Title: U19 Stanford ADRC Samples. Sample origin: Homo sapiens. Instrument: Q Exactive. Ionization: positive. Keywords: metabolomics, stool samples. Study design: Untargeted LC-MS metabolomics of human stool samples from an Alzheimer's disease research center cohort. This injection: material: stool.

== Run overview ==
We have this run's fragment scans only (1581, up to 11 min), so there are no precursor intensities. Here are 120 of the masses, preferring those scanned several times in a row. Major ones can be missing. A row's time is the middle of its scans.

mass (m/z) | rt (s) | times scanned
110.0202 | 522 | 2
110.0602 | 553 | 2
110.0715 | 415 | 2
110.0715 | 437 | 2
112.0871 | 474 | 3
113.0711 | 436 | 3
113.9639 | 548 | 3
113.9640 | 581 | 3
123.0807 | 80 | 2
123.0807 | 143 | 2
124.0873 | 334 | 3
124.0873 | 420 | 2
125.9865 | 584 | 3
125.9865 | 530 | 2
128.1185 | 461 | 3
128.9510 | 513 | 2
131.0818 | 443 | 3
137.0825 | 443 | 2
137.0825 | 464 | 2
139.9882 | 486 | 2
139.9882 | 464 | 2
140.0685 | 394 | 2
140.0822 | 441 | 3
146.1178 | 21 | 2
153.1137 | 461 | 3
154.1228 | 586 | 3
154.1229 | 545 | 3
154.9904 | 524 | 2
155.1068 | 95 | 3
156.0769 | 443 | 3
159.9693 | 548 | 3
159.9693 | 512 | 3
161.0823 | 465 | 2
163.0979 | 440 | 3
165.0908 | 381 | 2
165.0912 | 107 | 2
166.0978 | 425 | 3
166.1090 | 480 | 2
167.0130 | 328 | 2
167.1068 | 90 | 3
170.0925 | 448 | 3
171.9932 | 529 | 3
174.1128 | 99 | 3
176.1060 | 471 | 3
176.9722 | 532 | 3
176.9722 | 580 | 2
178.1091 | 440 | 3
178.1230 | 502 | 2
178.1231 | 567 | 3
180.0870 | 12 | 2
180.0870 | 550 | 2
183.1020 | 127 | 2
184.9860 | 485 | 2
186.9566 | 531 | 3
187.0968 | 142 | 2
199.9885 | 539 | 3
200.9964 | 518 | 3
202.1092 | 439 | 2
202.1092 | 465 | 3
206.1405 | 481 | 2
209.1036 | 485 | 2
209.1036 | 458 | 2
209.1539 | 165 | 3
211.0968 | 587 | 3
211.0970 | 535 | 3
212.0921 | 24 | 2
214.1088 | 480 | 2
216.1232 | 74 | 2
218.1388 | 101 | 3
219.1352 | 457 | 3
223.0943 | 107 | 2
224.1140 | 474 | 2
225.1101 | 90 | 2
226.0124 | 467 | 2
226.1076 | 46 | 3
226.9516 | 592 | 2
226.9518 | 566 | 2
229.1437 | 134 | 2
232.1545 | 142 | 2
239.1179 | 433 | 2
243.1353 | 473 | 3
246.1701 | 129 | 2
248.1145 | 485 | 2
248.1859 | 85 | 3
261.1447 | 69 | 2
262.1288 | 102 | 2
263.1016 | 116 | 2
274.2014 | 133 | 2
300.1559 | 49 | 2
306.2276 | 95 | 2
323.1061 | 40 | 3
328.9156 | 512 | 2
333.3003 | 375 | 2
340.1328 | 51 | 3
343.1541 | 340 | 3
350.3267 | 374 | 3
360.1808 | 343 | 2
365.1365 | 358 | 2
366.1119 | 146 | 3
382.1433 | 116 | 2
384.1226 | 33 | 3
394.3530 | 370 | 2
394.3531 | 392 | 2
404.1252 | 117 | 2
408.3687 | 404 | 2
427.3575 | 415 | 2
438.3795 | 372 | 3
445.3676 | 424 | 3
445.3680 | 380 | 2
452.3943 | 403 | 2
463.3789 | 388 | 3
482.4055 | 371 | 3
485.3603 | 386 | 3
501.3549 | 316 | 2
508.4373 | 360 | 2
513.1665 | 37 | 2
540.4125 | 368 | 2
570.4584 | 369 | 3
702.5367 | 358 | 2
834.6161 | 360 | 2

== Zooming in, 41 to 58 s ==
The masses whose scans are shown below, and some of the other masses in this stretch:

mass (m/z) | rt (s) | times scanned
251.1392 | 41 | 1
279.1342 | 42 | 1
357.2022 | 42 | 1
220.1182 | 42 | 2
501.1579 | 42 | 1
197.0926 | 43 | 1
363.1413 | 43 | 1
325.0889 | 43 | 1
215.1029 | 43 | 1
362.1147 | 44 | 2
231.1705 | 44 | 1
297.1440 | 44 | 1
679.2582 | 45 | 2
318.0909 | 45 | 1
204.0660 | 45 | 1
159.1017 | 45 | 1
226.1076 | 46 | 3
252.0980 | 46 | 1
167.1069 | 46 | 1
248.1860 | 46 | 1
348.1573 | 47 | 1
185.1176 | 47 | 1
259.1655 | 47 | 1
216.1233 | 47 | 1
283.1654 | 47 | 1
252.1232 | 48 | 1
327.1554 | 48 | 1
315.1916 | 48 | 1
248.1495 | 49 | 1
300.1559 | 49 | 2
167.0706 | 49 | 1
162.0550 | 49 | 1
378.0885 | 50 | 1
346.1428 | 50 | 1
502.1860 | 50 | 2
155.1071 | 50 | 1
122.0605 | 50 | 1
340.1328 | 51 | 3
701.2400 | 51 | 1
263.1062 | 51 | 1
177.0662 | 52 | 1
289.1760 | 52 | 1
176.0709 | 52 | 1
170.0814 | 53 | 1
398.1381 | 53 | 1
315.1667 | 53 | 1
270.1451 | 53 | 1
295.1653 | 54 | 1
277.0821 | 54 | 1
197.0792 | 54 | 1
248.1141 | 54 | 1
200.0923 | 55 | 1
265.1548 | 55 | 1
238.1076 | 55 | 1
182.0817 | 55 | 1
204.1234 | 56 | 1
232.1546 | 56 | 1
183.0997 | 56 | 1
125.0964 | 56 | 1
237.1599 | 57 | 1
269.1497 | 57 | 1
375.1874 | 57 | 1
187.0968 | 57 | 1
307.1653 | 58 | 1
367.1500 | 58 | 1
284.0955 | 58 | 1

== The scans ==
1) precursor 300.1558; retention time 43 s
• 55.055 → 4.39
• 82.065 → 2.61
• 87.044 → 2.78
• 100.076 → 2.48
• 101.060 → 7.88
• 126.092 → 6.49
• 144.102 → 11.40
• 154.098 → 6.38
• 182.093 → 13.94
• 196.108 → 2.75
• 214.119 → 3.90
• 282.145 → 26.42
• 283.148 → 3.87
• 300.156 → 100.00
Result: Best ion formula, uncertain: C13H22N3O5+. (p = 0.75).
Peak assignments: 55.055 C4H7+; 82.065 C5H8N+; 87.044 C4H7O2+; 100.076 C5H10NO+; 101.060 C5H9O2+; 126.092 C7H12NO+; 144.102 C7H14NO2+; 154.098 C7H12N3O+; 182.093 C8H12N3O2+; 196.108 C9H14N3O2+; 214.119 C9H16N3O3+ loss of C4H6O2; 282.145 C13H20N3O4+ loss of H2O; 300.156 C13H22N3O5+ (precursor)

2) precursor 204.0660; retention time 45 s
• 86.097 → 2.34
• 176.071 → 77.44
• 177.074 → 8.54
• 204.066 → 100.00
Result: Best ion formula, uncertain: C11H10NO3+. (p = 0.68).
Peak assignments: 176.071 C10H10NO2+ loss of CO; 204.066 C11H10NO3+ (precursor)

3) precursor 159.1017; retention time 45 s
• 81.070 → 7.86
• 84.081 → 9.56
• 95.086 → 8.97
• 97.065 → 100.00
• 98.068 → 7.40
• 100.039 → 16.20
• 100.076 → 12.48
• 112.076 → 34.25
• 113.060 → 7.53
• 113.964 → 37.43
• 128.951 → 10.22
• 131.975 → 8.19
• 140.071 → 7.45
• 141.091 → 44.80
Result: C8H15O3+; most likely C8H14O3 as [M+H]+. No structure assigned. (p = 0.96).
Peak assignments: 81.070 C6H9+ loss of C2H6O3; 95.086 C7H11+ loss of CH2O2 + H2O; 97.065 C6H9O+ loss of C2H6O2; 113.060 C6H9O2+ loss of C2H6O; 141.091 C8H13O2+ loss of H2O

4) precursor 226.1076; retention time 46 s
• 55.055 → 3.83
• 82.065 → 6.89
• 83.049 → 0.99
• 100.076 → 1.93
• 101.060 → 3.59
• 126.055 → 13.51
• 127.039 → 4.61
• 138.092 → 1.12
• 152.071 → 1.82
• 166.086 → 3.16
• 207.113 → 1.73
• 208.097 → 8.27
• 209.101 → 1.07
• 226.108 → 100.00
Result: Composition C11H16NO4+; not identified further. (p = 0.98).
Peak assignments: 55.055 C4H7+; 82.065 C5H8N+; 83.049 C5H7O+; 100.076 C5H10NO+; 101.060 C5H9O2+; 126.055 C6H8NO2+; 127.039 C6H7O3+ loss of C5H9NO; 138.092 C8H12NO+ loss of C3H4O3; 152.071 C8H10NO2+ loss of C3H6O2; 166.086 C9H12NO2+ loss of C2H4O2; 208.097 C11H14NO3+ loss of H2O; 226.108 C11H16NO4+ (precursor)

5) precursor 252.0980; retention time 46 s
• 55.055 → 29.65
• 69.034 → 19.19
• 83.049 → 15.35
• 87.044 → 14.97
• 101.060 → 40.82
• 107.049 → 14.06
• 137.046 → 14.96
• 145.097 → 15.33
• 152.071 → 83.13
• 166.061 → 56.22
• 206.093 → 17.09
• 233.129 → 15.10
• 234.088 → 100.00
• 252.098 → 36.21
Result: C11H14N3O4+; most likely C11H13N3O4 as [M+H]+. No structure assigned. (p = 0.84).
Peak assignments: 55.055 C4H7+; 69.034 C4H5O+; 83.049 C5H7O+; 87.044 C4H7O2+; 101.060 C5H9O2+; 107.049 C7H7O+; 152.071 C8H10NO2+; 166.061 C7H8N3O2+ loss of C4H6O2; 206.093 C10H12N3O2+ loss of CH2O2; 234.088 C11H12N3O3+ loss of H2O; 252.098 C11H14N3O4+ (precursor)

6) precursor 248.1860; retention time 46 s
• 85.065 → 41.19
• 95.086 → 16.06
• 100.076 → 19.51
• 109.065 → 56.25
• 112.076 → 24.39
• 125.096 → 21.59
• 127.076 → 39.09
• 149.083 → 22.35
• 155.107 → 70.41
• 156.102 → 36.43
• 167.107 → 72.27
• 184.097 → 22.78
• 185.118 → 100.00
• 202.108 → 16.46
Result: Composition C12H26NO4+; not identified further. (p = 0.94).
Peak assignments: 85.065 C5H9O+; 95.086 C7H11+; 109.065 C7H9O+; 125.096 C8H13O+; 127.076 C7H11O2+; 155.107 C9H15O2+; 167.107 C10H15O2+; 185.118 C10H17O3+

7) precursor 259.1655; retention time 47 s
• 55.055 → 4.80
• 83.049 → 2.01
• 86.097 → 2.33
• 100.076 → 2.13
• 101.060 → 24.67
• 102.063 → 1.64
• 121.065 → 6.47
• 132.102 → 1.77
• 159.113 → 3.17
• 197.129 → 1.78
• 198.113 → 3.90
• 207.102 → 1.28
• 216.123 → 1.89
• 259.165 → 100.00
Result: Composition C12H23N2O4+; not identified further. (p = 0.99).
Peak assignments: 55.055 C4H7+; 83.049 C5H7O+; 86.097 C5H12N+; 100.076 C5H10NO+; 101.060 C5H9O2+; 121.065 C8H9O+; 132.102 C6H14NO2+; 159.113 C7H15N2O2+; 197.129 C10H17N2O2+ loss of C2H6O2; 198.113 C10H16NO3+ loss of C2H7NO; 216.123 C10H18NO4+ loss of C2H5N; 259.165 C12H23N2O4+ (precursor)

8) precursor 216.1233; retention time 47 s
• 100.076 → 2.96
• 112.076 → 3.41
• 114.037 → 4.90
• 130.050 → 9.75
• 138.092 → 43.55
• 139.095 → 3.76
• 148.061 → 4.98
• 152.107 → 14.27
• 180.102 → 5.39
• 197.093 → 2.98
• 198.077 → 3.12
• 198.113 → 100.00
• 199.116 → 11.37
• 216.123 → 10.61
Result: C10H18NO4+; most likely C10H17NO4 as [M+H]+. No structure assigned. (p = 0.92).
Possible structures for C10H17NO4 [M+H]+ (probability): 2-(cyclopentylamino)pentanedioic acid, O=C(O)CCC(NC1CCCC1)C(=O)O: 0.20; other: 0.80
Peak assignments: 130.050 C5H8NO3+ loss of C5H10O; 138.092 C8H12NO+ loss of C2H6O3; 148.061 C5H10NO4+ loss of C5H8; 152.107 C9H14NO+ loss of CH2O2 + H2O; 180.102 C10H14NO2+ loss of 2 H2O; 198.113 C10H16NO3+ loss of H2O; 216.123 C10H18NO4+ (precursor)

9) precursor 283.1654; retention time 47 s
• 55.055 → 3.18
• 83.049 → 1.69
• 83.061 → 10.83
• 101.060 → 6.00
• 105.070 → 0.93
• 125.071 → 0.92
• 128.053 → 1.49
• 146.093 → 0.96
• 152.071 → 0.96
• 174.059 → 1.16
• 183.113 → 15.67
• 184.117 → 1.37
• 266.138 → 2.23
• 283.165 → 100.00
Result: Best ion formula, uncertain: C14H23N2O4+. (p = 0.62).
Possible structures for C14H23N2O4 [M]+ (probability): Cc1n(CCCCC(=O)O)cc[n+]1CCCCC(=O)O (in silico): 0.16; other: 0.84
Peak assignments: 55.055 C4H7+; 83.049 C5H7O+; 83.061 C4H7N2+; 101.060 C5H9O2+; 105.070 C8H9+; 125.071 C6H9N2O+; 152.071 C8H10NO2+; 183.113 C9H15N2O2+; 266.138 C14H20NO4+ loss of NH3; 283.165 C14H23N2O4+ (precursor)

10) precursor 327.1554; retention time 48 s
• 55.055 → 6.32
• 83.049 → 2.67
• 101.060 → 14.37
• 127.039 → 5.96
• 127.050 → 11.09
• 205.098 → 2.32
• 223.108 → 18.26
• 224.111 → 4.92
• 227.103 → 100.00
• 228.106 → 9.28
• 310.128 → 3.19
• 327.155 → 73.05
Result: Best ion formula, uncertain: C15H23N2O6+. (p = 0.73).
Peak assignments: 55.055 C4H7+; 101.060 C5H9O2+; 127.039 C6H7O3+; 127.050 C5H7N2O2+; 223.108 C11H15N2O3+; 227.103 C10H15N2O4+; 327.155 C15H23N2O6+ (precursor)

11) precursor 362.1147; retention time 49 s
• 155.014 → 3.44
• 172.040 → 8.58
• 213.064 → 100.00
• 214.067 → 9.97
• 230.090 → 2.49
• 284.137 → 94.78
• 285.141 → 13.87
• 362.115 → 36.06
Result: [M+Na]+ of C15H21N3O4S; best candidate, uncertain: CC1(C)SC(CNC(=O)C(N)c2ccc(O)cc2)NC1C(=O)O. (p = 0.56).
Possible structures for C15H21N3O4S [M+Na]+ (probability): CC1(C)SC(CNC(=O)C(N)c2ccc(O)cc2)NC1C(=O)O: 0.56; other: 0.44
Peak assignments: 213.064 C10H10N2NaO2+; 284.137 C14H19N3NaO2+ loss of CH2O2S; 362.115 C15H21N3NaO4S+ (precursor)

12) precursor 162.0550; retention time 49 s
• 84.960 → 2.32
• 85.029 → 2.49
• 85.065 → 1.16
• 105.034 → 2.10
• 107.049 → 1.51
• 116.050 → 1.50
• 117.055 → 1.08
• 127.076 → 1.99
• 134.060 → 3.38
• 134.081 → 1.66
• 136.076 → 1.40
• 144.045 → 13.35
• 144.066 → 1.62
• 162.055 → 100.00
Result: Composition C9H8NO2+; not identified further. (p = 0.99).
Peak assignments: 85.029 C4H5O2+ loss of C5H3N; 105.034 C7H5O+ loss of C2H3NO; 107.049 C7H7O+ loss of C2HNO; 116.050 C8H6N+ loss of CH2O2; 134.060 C8H8NO+ loss of CO; 144.045 C9H6NO+ loss of H2O; 162.055 C9H8NO2+ (precursor)

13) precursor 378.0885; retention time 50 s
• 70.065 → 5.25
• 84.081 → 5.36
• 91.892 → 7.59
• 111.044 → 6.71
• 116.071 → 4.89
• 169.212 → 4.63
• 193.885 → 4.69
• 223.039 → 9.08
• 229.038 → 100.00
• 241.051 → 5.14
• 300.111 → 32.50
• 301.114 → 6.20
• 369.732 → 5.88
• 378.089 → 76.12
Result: [M+K]+ of C15H21N3O4S; best candidate, uncertain: CC1(C)SC(CNC(=O)C(N)c2ccc(O)cc2)NC1C(=O)O. This ion alone may not settle the call. (p = 0.64).
Peak assignments: 70.065 C4H8N+; 84.081 C5H10N+; 111.044 C6H7O2+; 116.071 C5H10NO2+; 229.038 C10H10KN2O2+; 300.111 C14H19KN3O2+ loss of CH2O2S; 378.089 C15H21KN3O4S+ (precursor)

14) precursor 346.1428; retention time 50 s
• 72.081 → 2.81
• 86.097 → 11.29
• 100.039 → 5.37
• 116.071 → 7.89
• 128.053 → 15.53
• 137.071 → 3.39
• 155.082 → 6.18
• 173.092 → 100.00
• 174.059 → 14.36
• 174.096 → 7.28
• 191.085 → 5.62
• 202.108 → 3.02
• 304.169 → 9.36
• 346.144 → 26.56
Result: Candidate ion formulas, none certain: C14H24N3O5S+, score 0.15. By mass alone: 173.092 C7H13N2O3+, 155.082 C7H11N2O2+, 116.071 C5H10NO2+, 100.039 C4H6NO2+, 86.097 C5H12N+.

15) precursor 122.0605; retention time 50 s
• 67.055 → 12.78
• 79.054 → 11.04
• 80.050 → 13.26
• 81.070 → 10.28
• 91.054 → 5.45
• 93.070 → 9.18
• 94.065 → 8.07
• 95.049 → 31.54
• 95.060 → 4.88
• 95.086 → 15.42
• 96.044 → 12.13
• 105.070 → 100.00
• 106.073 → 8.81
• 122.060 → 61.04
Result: Best ion formula, uncertain: C7H8NO+.

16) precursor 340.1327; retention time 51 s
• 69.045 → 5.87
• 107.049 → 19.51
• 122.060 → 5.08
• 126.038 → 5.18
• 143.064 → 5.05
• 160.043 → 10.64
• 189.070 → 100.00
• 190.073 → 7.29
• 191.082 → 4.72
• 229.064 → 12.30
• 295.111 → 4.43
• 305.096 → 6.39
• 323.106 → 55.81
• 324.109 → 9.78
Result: Elutes with scan 13, and the two masses fit one molecule, C15H21N3O4S, as [M+K]+ there and [M+H]+ here. The ion is then C15H22N3O4S+.
Peak assignments: 69.045 C3H5N2+; 107.049 C7H7O+; 122.060 C7H8NO+; 126.038 C6H8NS+; 143.064 C6H11N2S+; 160.043 C6H10NO2S+; 189.070 C7H13N2O2S+; 191.082 C10H11N2O2+; 229.064 C9H13N2O3S+; 295.111 C14H19N2O3S+ loss of CH3NO; 305.096 C15H17N2O3S+ loss of H2O + NH3; 323.106 C15H19N2O4S+ loss of NH3

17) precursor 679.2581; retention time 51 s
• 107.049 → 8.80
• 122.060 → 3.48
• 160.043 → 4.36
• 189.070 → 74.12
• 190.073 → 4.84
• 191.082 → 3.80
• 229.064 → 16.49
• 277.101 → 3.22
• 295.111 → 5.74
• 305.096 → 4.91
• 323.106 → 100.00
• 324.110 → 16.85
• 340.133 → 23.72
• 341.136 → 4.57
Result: Elutes with scan 11, and the two masses fit one molecule, C15H21N3O4S, as [M+Na]+ there and [2M+H]+ here. That would make the ion C30H43N6O8S2+.
Peak assignments: 107.049 C7H7O+; 160.043 C6H10NO2S+

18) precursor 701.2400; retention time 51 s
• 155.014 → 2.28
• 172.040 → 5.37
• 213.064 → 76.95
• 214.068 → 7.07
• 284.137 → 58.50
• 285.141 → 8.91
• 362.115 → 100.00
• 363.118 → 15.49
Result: Appears at about the same time as scan 13, and the two masses fit one molecule, C15H21N3O4S, as [M+K]+ there and [2M+Na]+ here. The ion is then C30H42N6NaO8S2+.
Peak assignments: 213.064 C10H10N2NaO2+; 284.137 C14H19N3NaO2+

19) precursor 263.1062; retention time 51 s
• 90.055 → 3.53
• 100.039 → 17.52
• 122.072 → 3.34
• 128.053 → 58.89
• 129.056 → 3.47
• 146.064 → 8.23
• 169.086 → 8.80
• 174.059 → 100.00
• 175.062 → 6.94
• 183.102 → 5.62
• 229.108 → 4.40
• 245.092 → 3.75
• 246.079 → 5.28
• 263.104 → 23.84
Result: C10H19N2O4S+; most likely C10H18N2O4S as [M+H]+. No structure assigned. (p = 0.95). Class: Carboxylic acids and derivatives.
Peak assignments: 100.039 C4H6NO2+; 128.053 C6H10NS+; 146.064 C6H12NOS+; 169.086 C9H13O3+ loss of CH6N2OS; 174.059 C7H12NO2S+ loss of C3H7NO2; 183.102 C10H15O3+ loss of H4N2OS; 246.079 C10H16NO4S+ loss of NH3; 263.104 C10H19N2O4S+ (precursor)

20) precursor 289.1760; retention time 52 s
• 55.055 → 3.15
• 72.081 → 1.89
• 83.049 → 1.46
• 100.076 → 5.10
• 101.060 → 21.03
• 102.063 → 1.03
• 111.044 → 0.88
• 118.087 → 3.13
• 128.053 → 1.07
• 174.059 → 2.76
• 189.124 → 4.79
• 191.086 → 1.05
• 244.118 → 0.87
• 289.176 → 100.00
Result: Composition C13H25N2O5+; not identified further. (p = 1.00).
Peak assignments: 55.055 C4H7+; 72.081 C4H10N+; 83.049 C5H7O+; 100.076 C5H10NO+; 101.060 C5H9O2+; 111.044 C6H7O2+; 118.087 C5H12NO2+; 189.124 C8H17N2O3+; 244.118 C11H18NO5+ loss of C2H7N; 289.176 C13H25N2O5+ (precursor)

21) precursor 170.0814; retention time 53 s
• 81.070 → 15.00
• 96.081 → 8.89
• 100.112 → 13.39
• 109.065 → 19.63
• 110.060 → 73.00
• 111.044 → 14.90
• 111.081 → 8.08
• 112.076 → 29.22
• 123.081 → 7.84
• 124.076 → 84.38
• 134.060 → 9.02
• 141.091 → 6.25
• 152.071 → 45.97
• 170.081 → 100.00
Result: Composition C8H12NO3+; not identified further. (p = 0.99).
Peak assignments: 81.070 C6H9+ loss of C2H3NO3; 96.081 C6H10N+ loss of C2H2O3; 109.065 C7H9O+ loss of CH3NO2; 110.060 C6H8NO+ loss of C2H4O2; 111.044 C6H7O2+ loss of C2H5NO; 111.081 C7H11O+ loss of CHNO2; 112.076 C6H10NO+ loss of C2H2O2; 124.076 C7H10NO+ loss of CH2O2; 134.060 C8H8NO+ loss of 2 H2O; 152.071 C8H10NO2+ loss of H2O; 170.081 C8H12NO3+ (precursor)

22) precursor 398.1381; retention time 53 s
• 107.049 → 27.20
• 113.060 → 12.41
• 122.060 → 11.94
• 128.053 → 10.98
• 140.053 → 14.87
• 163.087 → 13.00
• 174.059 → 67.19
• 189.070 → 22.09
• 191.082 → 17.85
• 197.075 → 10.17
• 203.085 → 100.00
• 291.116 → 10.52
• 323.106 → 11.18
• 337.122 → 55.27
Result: C17H24N3O6S+; most likely C17H23N3O6S as [M+H]+. No structure assigned. (p = 0.77).
Peak assignments: 107.049 C7H7O+; 113.060 C6H9O2+; 122.060 C7H8NO+; 128.053 C6H10NS+; 140.053 C7H10NS+; 163.087 C9H11N2O+; 174.059 C7H12NO2S+; 191.082 C10H11N2O2+; 197.075 C9H13N2OS+; 291.116 C15H19N2O2S+; 323.106 C15H19N2O4S+ loss of C2H5NO2; 337.122 C16H21N2O4S+ loss of CH3NO2

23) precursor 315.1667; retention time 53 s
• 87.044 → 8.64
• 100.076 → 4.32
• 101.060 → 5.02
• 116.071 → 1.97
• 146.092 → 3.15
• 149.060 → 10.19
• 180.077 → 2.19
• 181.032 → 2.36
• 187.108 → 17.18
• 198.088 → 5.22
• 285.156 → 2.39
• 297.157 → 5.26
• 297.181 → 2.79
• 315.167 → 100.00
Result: Composition C13H23N4O5+; not identified further. (p = 0.98).
Peak assignments: 87.044 C4H7O2+; 100.076 C5H10NO+; 101.060 C5H9O2+; 116.071 C5H10NO2+; 146.092 C5H12N3O2+; 149.060 C9H9O2+; 180.077 C8H10N3O2+; 187.108 C8H15N2O3+; 198.088 C8H12N3O3+; 285.156 C12H21N4O4+ loss of CH2O; 297.157 C13H21N4O4+ loss of H2O; 315.167 C13H23N4O5+ (precursor)

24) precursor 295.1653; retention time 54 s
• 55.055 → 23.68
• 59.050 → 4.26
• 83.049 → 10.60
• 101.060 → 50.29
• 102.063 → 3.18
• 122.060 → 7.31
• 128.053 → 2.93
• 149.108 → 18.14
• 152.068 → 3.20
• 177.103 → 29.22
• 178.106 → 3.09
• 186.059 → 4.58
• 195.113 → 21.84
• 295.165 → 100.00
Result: Composition C15H23N2O4+; not identified further. (p = 0.95).
Peak assignments: 55.055 C4H7+; 59.050 C3H7O+; 83.049 C5H7O+; 101.060 C5H9O2+; 122.060 C7H8NO+; 149.108 C9H13N2+; 177.103 C10H13N2O+; 195.113 C10H15N2O2+; 295.165 C15H23N2O4+ (precursor)

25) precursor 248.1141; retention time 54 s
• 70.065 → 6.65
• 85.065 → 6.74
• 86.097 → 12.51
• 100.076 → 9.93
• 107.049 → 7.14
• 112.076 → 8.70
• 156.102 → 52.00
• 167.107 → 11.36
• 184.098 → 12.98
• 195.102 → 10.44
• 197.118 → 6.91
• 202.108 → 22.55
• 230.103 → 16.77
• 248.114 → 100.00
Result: Composition C10H18NO6+; not identified further. This ion alone may not settle the call. (p = 0.90).
Peak assignments: 70.065 C4H8N+; 85.065 C5H9O+; 86.097 C5H12N+; 100.076 C5H10NO+; 107.049 C7H7O+; 112.076 C6H10NO+; 156.102 C8H14NO2+ loss of C2H4O4; 184.098 C9H14NO3+ loss of CH2O2 + H2O; 202.108 C9H16NO4+ loss of CH2O2; 230.103 C10H16NO5+ loss of H2O; 248.114 C10H18NO6+ (precursor)

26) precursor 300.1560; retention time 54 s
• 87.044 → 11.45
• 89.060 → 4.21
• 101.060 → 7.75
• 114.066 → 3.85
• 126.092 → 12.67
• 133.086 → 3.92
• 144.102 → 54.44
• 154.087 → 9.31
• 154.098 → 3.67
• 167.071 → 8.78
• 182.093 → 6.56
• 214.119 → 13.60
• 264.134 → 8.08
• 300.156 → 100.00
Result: Best ion formula, uncertain: C13H22N3O5+. (p = 0.81).
Peak assignments: 87.044 C4H7O2+; 89.060 C4H9O2+; 101.060 C5H9O2+; 114.066 C4H8N3O+; 126.092 C7H12NO+; 133.086 C6H13O3+; 144.102 C7H14NO2+; 154.087 C8H12NO2+; 154.098 C7H12N3O+; 167.071 C9H11O3+; 182.093 C8H12N3O2+; 214.119 C9H16N3O3+ loss of C4H6O2; 264.134 C13H18N3O3+ loss of 2 H2O; 300.156 C13H22N3O5+ (precursor)

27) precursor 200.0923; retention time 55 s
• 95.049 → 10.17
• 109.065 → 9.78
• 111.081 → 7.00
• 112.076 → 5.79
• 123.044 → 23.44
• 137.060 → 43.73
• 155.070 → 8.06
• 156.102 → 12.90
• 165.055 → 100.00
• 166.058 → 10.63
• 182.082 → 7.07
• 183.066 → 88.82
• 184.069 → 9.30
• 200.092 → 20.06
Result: Composition C9H14NO4+; not identified further. (p = 0.95).
Peak assignments: 95.049 C6H7O+; 109.065 C7H9O+ loss of C2H5NO3; 111.081 C7H11O+ loss of C2H3NO3; 112.076 C6H10NO+ loss of C3H4O3; 123.044 C7H7O2+ loss of C2H7NO2; 137.060 C8H9O2+ loss of CH5NO2; 155.070 C8H11O3+ loss of CH3NO; 156.102 C8H14NO2+ loss of CO2; 165.055 C9H9O3+ loss of H2O + NH3; 182.082 C9H12NO3+ loss of H2O; 183.066 C9H11O4+ loss of NH3; 200.092 C9H14NO4+ (precursor)

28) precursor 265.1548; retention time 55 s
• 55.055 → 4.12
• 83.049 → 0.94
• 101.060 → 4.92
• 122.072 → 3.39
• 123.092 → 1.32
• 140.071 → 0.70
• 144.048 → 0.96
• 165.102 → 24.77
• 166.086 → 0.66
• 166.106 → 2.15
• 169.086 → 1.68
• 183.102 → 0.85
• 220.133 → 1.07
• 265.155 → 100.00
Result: Composition C14H21N2O3+; not identified further. (p = 0.99).
Peak assignments: 55.055 C4H7+; 101.060 C5H9O2+; 123.092 C7H11N2+; 165.102 C9H13N2O+; 169.086 C9H13O3+ loss of C5H8N2; 220.133 C13H18NO2+ loss of CH3NO; 265.155 C14H21N2O3+ (precursor)

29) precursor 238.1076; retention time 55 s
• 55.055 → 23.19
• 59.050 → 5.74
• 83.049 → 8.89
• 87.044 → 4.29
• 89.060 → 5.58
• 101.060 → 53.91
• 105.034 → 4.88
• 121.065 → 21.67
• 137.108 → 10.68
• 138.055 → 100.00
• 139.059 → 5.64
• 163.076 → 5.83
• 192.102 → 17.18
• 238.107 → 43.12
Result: Composition C12H16NO4+; not identified further. (p = 0.99).
Peak assignments: 55.055 C4H7+; 59.050 C3H7O+; 83.049 C5H7O+; 87.044 C4H7O2+; 89.060 C4H9O2+; 101.060 C5H9O2+; 105.034 C7H5O+; 121.065 C8H9O+; 138.055 C7H8NO2+; 163.076 C10H11O2+ loss of C2H5NO2; 192.102 C11H14NO2+ loss of CH2O2; 238.107 C12H16NO4+ (precursor)

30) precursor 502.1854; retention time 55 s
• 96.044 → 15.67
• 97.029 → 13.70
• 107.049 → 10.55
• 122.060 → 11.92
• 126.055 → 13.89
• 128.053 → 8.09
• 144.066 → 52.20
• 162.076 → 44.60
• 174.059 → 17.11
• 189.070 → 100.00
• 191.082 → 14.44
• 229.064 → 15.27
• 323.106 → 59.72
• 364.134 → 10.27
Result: C21H32N3O9S+; most likely C21H31N3O9S as [M+H]+. No structure assigned. (p = 0.96).
Peak assignments: 96.044 C5H6NO+; 97.029 C5H5O2+; 107.049 C7H7O+; 122.060 C7H8NO+; 126.055 C6H8NO2+; 128.053 C6H10NS+; 144.066 C6H10NO3+; 162.076 C6H12NO4+; 174.059 C7H12NO2S+; 191.082 C10H11N2O2+; 323.106 C15H19N2O4S+; 364.134 C17H22N3O4S+

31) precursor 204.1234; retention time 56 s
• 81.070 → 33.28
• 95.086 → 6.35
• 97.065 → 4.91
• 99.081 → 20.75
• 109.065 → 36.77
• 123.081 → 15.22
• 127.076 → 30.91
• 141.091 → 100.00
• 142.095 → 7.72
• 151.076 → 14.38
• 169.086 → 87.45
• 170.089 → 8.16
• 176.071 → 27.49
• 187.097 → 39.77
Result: C9H18NO4+; most likely C9H14O4 as [M+NH4]+. No structure assigned. (p = 0.98).
Peak assignments: 81.070 C6H9+; 95.086 C7H11+; 97.065 C6H9O+; 99.081 C6H11O+; 109.065 C7H9O+; 123.081 C8H11O+; 127.076 C7H11O2+ loss of C2H7NO2; 141.091 C8H13O2+ loss of CH5NO2; 151.076 C9H11O2+ loss of 2 H2O + NH3; 169.086 C9H13O3+ loss of H2O + NH3; 187.097 C9H15O4+ loss of NH3

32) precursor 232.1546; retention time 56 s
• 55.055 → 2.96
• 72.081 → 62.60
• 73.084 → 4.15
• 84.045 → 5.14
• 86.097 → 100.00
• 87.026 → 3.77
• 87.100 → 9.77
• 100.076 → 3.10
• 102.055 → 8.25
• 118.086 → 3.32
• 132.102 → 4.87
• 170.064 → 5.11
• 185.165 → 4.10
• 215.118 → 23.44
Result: Composition C11H22NO4+; not identified further. (p = 1.00).
Peak assignments: 72.081 C4H10N+; 84.045 C4H6NO+; 86.097 C5H12N+; 102.055 C4H8NO2+; 132.102 C6H14NO2+

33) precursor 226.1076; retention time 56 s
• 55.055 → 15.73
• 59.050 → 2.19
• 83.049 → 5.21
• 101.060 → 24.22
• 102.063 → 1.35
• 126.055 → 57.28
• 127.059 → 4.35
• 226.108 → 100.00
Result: Best ion formula, uncertain: C11H16NO4+. (p = 0.63).
Possible structures for C11H15NO4 [M+H]+ (probability): 5-(3-hydroxy-2-methyl-4-oxo-1-pyridinyl)pentanoic acid, Cc1c(O)c(=O)ccn1CCCCC(=O)O: 0.35; other: 0.65
Peak assignments: 55.055 C4H7+; 83.049 C5H7O+; 101.060 C5H9O2+; 126.055 C6H8NO2+; 226.108 C11H16NO4+ (precursor)

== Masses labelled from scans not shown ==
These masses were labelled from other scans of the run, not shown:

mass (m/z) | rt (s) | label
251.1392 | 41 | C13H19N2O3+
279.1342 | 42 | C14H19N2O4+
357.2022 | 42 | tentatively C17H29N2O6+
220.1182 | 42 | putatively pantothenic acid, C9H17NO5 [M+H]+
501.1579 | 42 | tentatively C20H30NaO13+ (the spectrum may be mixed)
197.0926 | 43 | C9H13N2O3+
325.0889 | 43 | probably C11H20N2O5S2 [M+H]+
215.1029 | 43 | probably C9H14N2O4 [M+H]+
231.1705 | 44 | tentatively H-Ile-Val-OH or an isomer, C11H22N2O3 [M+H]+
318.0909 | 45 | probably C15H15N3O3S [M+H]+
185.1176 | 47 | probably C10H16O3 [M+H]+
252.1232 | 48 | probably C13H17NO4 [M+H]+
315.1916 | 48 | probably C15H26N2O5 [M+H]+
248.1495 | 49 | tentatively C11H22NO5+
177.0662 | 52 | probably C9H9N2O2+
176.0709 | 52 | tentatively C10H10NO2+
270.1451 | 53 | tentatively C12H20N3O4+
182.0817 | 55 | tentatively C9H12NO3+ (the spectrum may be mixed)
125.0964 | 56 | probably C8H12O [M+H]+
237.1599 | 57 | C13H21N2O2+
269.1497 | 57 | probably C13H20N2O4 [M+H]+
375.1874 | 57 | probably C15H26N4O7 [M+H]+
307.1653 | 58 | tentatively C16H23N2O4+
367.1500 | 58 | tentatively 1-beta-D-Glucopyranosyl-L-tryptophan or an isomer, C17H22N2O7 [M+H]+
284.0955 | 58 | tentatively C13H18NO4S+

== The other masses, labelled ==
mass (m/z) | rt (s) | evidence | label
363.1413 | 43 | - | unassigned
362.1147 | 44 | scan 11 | tentatively CC1(C)SC(CNC(=O)C(N)c2ccc(O)cc2)NC1C(=O)O, C15H21N3O4S [M+Na]+
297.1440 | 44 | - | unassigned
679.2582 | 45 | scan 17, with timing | probably [2M+H]+ of the molecule that gives 362.1147 (tentatively CC1(C)SC(CNC(=O)C(N)c2ccc(O)cc2)NC1C(=O)O)
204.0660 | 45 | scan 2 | tentatively C11H10NO3+
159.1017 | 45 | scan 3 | probably C8H14O3 [M+H]+
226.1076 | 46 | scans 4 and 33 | C11H16NO4+
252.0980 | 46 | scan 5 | probably C11H13N3O4 [M+H]+
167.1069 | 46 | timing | probably [M+H-H2O]+ of the molecule that gives 185.1176 (C10H16O3)
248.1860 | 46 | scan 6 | C12H26NO4+
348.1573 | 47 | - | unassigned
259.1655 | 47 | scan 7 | C12H23N2O4+
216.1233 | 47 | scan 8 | probably C10H17NO4 [M+H]+
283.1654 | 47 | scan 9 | tentatively C14H23N2O4+
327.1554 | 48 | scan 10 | tentatively C15H23N2O6+
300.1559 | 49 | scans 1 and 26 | tentatively C13H22N3O5+
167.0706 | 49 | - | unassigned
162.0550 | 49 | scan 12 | C9H8NO2+
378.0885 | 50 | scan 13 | tentatively CC1(C)SC(CNC(=O)C(N)c2ccc(O)cc2)NC1C(=O)O, C15H21N3O4S [M+K]+
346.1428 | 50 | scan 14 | unassigned
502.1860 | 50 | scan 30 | probably C21H31N3O9S [M+H]+
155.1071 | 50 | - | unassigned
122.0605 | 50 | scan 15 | tentatively C7H8NO+
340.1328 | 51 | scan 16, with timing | probably [M+H]+ of the molecule that gives 378.0885 (tentatively CC1(C)SC(CNC(=O)C(N)c2ccc(O)cc2)NC1C(=O)O)
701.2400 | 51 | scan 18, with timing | probably [2M+Na]+ of the molecule that gives 378.0885 (tentatively CC1(C)SC(CNC(=O)C(N)c2ccc(O)cc2)NC1C(=O)O)
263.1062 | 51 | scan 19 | probably C10H18N2O4S [M+H]+
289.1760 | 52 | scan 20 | C13H25N2O5+
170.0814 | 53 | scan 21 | C8H12NO3+
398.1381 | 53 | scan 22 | probably C17H23N3O6S [M+H]+
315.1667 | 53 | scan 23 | C13H23N4O5+
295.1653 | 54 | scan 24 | C15H23N2O4+
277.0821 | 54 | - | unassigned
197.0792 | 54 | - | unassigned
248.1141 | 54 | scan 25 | probably C10H18NO6+
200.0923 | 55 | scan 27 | C9H14NO4+
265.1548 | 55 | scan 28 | C14H21N2O3+
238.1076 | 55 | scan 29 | C12H16NO4+
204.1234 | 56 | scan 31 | probably C9H14O4 [M+NH4]+
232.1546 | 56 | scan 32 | C11H22NO4+
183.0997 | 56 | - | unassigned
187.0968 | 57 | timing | probably [M+H]+ of the molecule that gives 204.1234 (C9H14O4)

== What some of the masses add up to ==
- At 44 s, 2 masses probably come from one molecule, tentatively CC1(C)SC(CNC(=O)C(N)c2ccc(O)cc2)NC1C(=O)O (C15H21N3O4S): 362.1147 [M+Na]+ and 679.2582 [2M+H]+.
- At 47 s, 2 masses probably come from one molecule, C10H16O3: 185.1176 [M+H]+ and 167.1069 [M+H-H2O]+.
- At 50 s, 3 masses probably come from one molecule, tentatively CC1(C)SC(CNC(=O)C(N)c2ccc(O)cc2)NC1C(=O)O (C15H21N3O4S): 378.0885 [M+K]+, 340.1328 [M+H]+ and 701.2400 [2M+Na]+.
- At 56 s, 2 masses probably come from one molecule, C9H14O4: 204.1234 [M+NH4]+ and 187.0968 [M+H]+.